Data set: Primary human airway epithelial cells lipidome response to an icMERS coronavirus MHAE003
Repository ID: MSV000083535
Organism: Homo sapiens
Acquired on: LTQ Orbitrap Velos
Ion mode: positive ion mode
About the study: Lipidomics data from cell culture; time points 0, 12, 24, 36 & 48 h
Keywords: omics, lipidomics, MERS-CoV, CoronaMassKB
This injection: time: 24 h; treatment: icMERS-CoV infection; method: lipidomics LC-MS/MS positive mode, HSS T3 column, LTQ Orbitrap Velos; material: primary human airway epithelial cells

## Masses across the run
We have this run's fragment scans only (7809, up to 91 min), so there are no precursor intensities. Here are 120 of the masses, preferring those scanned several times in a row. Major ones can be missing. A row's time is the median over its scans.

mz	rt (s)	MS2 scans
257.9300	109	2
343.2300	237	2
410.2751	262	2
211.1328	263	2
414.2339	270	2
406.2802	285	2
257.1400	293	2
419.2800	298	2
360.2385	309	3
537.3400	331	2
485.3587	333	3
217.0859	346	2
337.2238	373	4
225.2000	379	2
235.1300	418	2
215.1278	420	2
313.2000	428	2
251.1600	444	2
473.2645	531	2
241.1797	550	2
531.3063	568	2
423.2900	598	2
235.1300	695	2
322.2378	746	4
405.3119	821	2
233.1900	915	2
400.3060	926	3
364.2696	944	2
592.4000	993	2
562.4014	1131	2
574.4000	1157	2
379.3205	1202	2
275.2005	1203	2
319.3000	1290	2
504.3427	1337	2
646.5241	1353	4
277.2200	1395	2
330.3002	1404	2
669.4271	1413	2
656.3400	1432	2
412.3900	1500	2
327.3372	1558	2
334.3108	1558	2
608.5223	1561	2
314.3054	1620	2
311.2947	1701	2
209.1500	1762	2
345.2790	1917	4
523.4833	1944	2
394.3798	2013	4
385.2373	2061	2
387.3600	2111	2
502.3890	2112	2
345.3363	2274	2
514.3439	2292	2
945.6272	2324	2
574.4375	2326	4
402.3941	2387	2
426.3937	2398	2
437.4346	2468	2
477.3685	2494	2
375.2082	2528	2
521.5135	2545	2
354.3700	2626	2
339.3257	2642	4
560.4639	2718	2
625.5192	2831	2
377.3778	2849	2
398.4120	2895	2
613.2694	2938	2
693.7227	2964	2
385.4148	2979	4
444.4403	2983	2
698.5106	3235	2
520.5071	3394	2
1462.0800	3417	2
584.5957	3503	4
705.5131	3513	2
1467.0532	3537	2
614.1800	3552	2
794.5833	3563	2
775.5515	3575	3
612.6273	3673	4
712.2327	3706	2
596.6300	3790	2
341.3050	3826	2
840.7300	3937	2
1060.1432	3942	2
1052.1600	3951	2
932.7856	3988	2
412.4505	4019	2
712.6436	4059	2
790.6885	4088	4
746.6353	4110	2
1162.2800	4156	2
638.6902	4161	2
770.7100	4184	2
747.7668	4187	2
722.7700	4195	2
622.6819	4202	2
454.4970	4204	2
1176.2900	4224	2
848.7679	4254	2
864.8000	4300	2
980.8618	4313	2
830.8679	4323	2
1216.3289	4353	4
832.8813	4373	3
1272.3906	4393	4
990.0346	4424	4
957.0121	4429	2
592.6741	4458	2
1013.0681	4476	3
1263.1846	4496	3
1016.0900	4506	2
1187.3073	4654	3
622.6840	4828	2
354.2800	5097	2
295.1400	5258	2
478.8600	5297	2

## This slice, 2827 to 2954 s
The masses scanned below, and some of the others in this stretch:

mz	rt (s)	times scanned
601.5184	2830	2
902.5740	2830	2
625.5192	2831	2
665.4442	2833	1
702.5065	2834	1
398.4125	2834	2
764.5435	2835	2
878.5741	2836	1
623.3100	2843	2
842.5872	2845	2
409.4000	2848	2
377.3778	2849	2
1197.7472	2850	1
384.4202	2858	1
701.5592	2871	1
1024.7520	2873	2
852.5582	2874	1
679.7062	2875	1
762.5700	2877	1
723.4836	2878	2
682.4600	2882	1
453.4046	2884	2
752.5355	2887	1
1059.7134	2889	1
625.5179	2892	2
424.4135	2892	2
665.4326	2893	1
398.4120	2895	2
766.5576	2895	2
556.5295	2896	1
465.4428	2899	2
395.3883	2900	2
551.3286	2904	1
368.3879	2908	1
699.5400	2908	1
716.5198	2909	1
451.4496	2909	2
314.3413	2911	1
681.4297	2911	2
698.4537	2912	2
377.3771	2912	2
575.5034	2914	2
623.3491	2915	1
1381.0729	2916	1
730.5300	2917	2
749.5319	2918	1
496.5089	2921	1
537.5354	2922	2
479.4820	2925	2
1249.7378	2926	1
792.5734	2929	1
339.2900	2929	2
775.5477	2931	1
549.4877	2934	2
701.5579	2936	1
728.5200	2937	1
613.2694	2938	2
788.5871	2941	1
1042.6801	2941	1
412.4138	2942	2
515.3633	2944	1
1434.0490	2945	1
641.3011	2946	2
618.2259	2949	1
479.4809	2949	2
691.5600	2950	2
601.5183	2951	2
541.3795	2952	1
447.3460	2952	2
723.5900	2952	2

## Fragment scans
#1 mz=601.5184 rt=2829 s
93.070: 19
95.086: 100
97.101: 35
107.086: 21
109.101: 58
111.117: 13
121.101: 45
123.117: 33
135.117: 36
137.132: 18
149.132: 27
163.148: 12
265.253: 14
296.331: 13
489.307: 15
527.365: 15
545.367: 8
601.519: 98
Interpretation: Likely formula C39H70O5 ([M+H-H2O]+, ion C39H69O4+). Confidence 0.90. Class: Glycerolipids.
Annotated peaks: 93.070 C7H9+; 95.086 C7H11+; 97.101 C7H13+; 107.086 C8H11+; 109.101 C8H13+; 111.117 C8H15+; 121.101 C9H13+; 123.117 C9H15+; 135.117 C10H15+; 137.132 C10H17+; 149.132 C11H17+; 163.148 C12H19+; 265.253 C18H33O+; 601.519 C39H69O4+ (precursor)

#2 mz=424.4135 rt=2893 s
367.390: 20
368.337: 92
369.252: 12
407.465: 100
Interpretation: Ion formula probably C27H54NO2+. A better scan would help confirm this. Some main peaks are unassigned, so the spectrum may be mixed.

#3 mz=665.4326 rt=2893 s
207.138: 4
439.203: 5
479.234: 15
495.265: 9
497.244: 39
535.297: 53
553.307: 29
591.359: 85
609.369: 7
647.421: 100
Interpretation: Mass differences fit H2O to 647.421. Candidate ion formulas, none certain: C41H62O5P+ 0.16; C31H61N4O11+ 0.08.

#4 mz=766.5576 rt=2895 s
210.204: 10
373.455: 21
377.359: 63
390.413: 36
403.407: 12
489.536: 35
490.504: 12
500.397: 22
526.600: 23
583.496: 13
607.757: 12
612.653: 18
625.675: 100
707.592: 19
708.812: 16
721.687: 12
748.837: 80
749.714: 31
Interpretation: Ion formula probably C40H81NO10P+. Some main peaks are unassigned, so the spectrum may be mixed.

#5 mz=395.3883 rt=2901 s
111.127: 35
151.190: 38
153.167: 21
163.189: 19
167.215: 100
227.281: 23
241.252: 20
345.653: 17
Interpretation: The ion is C26H51O2+. A better scan would help confirm this. Some main peaks are unassigned, so the spectrum may be mixed.

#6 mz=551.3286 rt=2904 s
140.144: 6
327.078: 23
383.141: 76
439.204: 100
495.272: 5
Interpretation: [M+H]+ of C34H47O4P; a weak lead is bis(2,4-ditert-butylphenyl) phenyl phosphate, CC(C)(C)c1ccc(OP(=O)(Oc2ccccc2)Oc2ccc(C(C)(C)C)cc2C(C)(C)C)c(C(C)(C)C)c1 or something close to it. Confidence 0.52. Class: Organic phosphoric acids and derivatives.
Candidates for C34H47O4P [M+H]+, with the chance of each: bis(2,4-ditert-butylphenyl) phenyl phosphate, CC(C)(C)c1ccc(OP(=O)(Oc2ccccc2)Oc2ccc(C(C)(C)C)cc2C(C)(C)C)c(C(C)(C)C)c1 33%; other 67%
Annotated peaks: 327.078 C18H16O4P+; 383.141 C22H24O4P+; 439.204 C26H32O4P+

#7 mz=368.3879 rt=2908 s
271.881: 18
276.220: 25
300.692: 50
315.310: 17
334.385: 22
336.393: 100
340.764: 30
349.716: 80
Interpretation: Ion formula probably C24H50NO+. Some main peaks are unassigned, so the spectrum may be mixed.

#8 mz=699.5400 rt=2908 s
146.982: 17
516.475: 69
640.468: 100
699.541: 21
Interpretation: Likely formula C37H77N2O6P ([M+Na]+, ion C37H77N2NaO6P+). Confidence 0.96.
Annotated peaks: 146.982 C2H5NaO4P+; 640.468 C34H68NNaO6P+ (C3H9N lost); 699.541 C37H77N2NaO6P+ (precursor)

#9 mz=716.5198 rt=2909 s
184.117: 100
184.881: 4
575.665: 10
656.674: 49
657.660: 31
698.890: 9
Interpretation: Ion formula probably C39H75NO8P+. A better scan would help confirm this. Some main peaks are unassigned, so the spectrum may be mixed.

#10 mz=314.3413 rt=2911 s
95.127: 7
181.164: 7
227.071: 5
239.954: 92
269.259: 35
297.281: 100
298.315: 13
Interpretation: Ion formula probably C20H44NO+. Some main peaks are unassigned, so the spectrum may be mixed.

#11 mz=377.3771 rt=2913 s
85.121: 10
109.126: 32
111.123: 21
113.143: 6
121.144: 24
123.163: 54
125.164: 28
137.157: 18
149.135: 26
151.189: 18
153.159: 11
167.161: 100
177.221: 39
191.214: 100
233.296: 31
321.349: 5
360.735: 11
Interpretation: Ion formula probably C26H49O+. A better scan would help confirm this. Some main peaks are unassigned, so the spectrum may be mixed.

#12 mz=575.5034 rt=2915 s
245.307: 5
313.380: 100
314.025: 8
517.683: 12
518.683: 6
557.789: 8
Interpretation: The ion is C37H67O4+. A better scan would help confirm this. Some main peaks are unassigned, so the spectrum may be mixed.

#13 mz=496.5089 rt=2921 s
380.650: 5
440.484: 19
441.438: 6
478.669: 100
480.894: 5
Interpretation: Ion formula probably C32H66NO2+. A better scan would help confirm this.

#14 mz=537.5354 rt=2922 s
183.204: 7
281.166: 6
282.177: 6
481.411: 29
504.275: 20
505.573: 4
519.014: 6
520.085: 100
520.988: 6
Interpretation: Ion formula probably C34H69N2O2+. A better scan would help confirm this.

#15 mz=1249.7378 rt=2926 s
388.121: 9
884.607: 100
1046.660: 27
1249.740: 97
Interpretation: [M+Na]+ of C60H110N2O23; a weak lead is CCCCCCCCCCCCCC=CC(O)C(COC1OC(CO)C(OC2OC(CO)C(OC3OC(CO)C(O)C(O)C3NC(C)=O)C(OC3OC(CO)C(O)C(O)C3O)C2O)C(O)C1O)NC(=O)CCCCCCCCCCCCCCC or something close to it. Confidence 0.52. Class: Sphingolipids.
Annotated peaks: 388.121 C14H23NNaO10+; 1046.660 C52H97NNaO18+; 1249.740 C60H110N2NaO23+ (precursor)

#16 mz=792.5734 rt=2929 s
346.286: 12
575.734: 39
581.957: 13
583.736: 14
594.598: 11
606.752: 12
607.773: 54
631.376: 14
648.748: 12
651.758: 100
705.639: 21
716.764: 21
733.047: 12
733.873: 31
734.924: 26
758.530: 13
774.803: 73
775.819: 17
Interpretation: Ion formula probably C42H83NO10P+. Some main peaks are unassigned, so the spectrum may be mixed.

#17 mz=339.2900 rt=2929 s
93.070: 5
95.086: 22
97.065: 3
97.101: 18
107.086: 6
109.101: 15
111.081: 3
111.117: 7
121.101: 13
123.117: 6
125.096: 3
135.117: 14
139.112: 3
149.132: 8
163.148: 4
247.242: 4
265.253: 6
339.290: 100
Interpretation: Likely formula C21H40O4 ([M+H-H2O]+, ion C21H39O3+). Confidence 0.84.
Annotated peaks: 93.070 C7H9+; 95.086 C7H11+; 97.065 C6H9O+; 97.101 C7H13+; 107.086 C8H11+; 109.101 C8H13+; 111.081 C7H11O+; 111.117 C8H15+; 121.101 C9H13+; 123.117 C9H15+; 125.096 C8H13O+; 135.117 C10H15+; 139.112 C9H15O+; 149.132 C11H17+; 163.148 C12H19+; 247.242 C18H31+ (C3H8O3 lost); 265.253 C18H33O+ (C3H6O2 lost); 339.290 C21H39O3+ (precursor)

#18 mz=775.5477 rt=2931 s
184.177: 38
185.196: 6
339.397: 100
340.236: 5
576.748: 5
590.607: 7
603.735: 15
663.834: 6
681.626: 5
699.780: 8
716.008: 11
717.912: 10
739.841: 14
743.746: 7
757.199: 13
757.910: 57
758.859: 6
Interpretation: Ion formula probably C42H80O10P+. A better scan would help confirm this.

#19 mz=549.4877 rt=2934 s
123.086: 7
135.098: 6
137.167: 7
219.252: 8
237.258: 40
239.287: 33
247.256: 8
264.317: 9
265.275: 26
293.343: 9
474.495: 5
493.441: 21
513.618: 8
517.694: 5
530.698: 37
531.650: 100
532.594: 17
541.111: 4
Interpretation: The ion is C35H65O4+. A better scan would help confirm this.

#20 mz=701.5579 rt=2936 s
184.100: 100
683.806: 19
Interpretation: A weak lead: SM 34:2;O2, C39H77N2O6P, [M+H]+. A better scan would help confirm this. Confidence 0.69.

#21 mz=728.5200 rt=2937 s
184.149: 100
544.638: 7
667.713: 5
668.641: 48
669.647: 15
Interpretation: Ion formula probably C40H75NO8P+. Some main peaks are unassigned, so the spectrum may be mixed.

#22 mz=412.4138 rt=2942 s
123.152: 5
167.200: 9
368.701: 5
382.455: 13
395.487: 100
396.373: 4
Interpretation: Ion formula probably C26H54NO2+. Some main peaks are unassigned, so the spectrum may be mixed.

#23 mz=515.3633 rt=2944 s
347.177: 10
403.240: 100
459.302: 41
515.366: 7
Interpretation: [M+H]+ of C32H51O3P; a weak lead is Irgafos 38, CCOP(Oc1c(C)cc(C(C)(C)C)cc1C(C)(C)C)Oc1c(C)cc(C(C)(C)C)cc1C(C)(C)C or something close to it. Confidence 0.52.
Candidates for C32H51O3P [M+H]+, with the chance of each: Irgafos 38, CCOP(Oc1c(C)cc(C(C)(C)C)cc1C(C)(C)C)Oc1c(C)cc(C(C)(C)C)cc1C(C)(C)C 21%; CCCCOP(Oc1ccc(C(C)(C)C)cc1C(C)(C)C)Oc1ccc(C(C)(C)C)cc1C(C)(C)C (in silico) 7%; tert-butyl bis(2,4-ditert-butylphenyl) phosphite, CC(C)(C)OP(Oc1ccc(C(C)(C)C)cc1C(C)(C)C)Oc1ccc(C(C)(C)C)cc1C(C)(C)C 7%; other 65%
Annotated peaks: 347.177 C20H28O3P+; 403.240 C24H36O3P+; 459.302 C28H44O3P+ (C4H8 lost); 515.366 C32H52O3P+ (precursor)

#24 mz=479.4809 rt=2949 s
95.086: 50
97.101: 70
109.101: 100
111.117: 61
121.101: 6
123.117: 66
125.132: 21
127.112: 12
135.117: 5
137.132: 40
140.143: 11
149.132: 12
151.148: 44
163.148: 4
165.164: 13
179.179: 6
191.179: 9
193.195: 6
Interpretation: A weak lead: FA 32:1, C32H62O2, [M+H]+. A better scan would help confirm this. Confidence 0.60.
Annotated peaks: 95.086 C7H11+; 97.101 C7H13+; 109.101 C8H13+; 111.117 C8H15+; 121.101 C9H13+; 123.117 C9H15+; 125.132 C9H17+; 127.112 C8H15O+; 135.117 C10H15+; 137.132 C10H17+; 149.132 C11H17+; 151.148 C11H19+; 163.148 C12H19+; 165.164 C12H21+; 179.179 C13H23+; 191.179 C14H23+; 193.195 C14H25+

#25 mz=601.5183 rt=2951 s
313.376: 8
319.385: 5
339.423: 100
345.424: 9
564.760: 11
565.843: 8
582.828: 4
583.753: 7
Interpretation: The ion is C39H69O4+. A better scan would help confirm this.

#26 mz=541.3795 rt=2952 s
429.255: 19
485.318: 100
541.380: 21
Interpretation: Ion formula probably C34H54O3P+. Confidence 0.52.
Annotated peaks: 429.255 C26H38O3P+; 485.318 C30H46O3P+ (C4H8 lost); 541.380 C34H54O3P+ (precursor)

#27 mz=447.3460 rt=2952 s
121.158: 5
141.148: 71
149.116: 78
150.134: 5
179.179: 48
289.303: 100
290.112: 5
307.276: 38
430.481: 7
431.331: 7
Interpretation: Ion formula probably C28H47O4+. Some main peaks are unassigned, so the spectrum may be mixed.

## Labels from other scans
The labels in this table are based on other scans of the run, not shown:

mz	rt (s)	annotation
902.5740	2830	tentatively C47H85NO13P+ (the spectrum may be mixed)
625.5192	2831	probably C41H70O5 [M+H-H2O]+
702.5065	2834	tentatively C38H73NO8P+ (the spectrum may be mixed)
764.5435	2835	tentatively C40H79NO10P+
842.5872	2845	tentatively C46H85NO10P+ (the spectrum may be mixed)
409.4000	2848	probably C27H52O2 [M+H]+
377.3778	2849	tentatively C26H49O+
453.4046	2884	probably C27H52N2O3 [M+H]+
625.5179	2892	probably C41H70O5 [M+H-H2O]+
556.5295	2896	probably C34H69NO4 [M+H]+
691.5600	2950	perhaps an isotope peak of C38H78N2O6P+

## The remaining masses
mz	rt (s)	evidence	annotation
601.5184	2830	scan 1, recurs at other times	probably C39H70O5 [M+H-H2O]+ (perhaps background, or a peak's tail)
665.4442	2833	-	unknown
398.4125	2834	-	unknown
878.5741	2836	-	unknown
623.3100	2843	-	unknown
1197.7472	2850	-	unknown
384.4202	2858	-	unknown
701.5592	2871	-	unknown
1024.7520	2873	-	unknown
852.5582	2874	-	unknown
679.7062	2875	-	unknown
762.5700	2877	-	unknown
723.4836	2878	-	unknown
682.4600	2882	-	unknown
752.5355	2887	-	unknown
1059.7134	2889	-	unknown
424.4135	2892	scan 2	tentatively C27H54NO2+ (the spectrum may be mixed)
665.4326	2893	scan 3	unknown
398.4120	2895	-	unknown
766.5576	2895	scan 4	tentatively C40H81NO10P+ (the spectrum may be mixed)
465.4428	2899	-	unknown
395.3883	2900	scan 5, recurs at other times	probably C26H51O2+ (the spectrum may be mixed) (perhaps background, or a peak's tail)
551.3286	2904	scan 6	tentatively bis(2,4-ditert-butylphenyl) phenyl phosphate or an isomer, C34H47O4P [M+H]+, usually a lab contaminant
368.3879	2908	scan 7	tentatively C24H50NO+ (the spectrum may be mixed)
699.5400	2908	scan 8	probably C37H77N2O6P [M+Na]+
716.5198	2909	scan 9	tentatively C39H75NO8P+ (the spectrum may be mixed)
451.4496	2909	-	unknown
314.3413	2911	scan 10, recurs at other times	tentatively C20H44NO+ (the spectrum may be mixed) (perhaps background, or a peak's tail)
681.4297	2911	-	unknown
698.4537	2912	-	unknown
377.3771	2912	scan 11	tentatively C26H49O+ (the spectrum may be mixed)
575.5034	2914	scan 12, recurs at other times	probably C37H67O4+ (the spectrum may be mixed) (perhaps background, or a peak's tail)
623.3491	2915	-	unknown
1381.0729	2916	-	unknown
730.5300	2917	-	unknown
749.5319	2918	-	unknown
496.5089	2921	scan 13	tentatively C32H66NO2+
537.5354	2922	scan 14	tentatively C34H69N2O2+
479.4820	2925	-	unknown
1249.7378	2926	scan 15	tentatively CCCCCCCCCCCCCC=CC(O)C(COC1OC(CO)C(OC2OC(CO)C(OC3OC(CO)C(O)C(O)C3NC(C)=O)C(OC3OC(CO)C(O)C(O)C3O)C2O)C(O)C1O)NC(=O)CCCCCCCCCCCCCCC or an isomer, C60H110N2O23 [M+Na]+
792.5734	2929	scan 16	tentatively C42H83NO10P+ (the spectrum may be mixed)
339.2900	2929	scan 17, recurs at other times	probably C21H40O4 [M+H-H2O]+ (perhaps background, or a peak's tail)
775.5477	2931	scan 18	tentatively C42H80O10P+
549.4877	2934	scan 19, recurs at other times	probably C35H65O4+ (perhaps background, or a peak's tail)
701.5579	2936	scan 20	tentatively SM 34:2;O2, C39H77N2O6P [M+H]+
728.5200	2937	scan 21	tentatively C40H75NO8P+ (the spectrum may be mixed)
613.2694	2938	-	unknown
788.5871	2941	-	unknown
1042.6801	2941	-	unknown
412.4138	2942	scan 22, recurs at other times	tentatively C26H54NO2+ (the spectrum may be mixed) (perhaps background, or a peak's tail)
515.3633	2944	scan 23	tentatively Irgafos 38 or an isomer, C32H51O3P [M+H]+, usually a lab contaminant
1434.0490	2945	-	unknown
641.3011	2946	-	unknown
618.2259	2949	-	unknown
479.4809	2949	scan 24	tentatively FA 32:1, C32H62O2 [M+H]+
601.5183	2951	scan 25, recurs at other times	probably C39H69O4+ (perhaps background, or a peak's tail)
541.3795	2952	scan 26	tentatively C34H54O3P+
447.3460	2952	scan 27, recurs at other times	tentatively C28H47O4+ (the spectrum may be mixed) (perhaps background, or a peak's tail)
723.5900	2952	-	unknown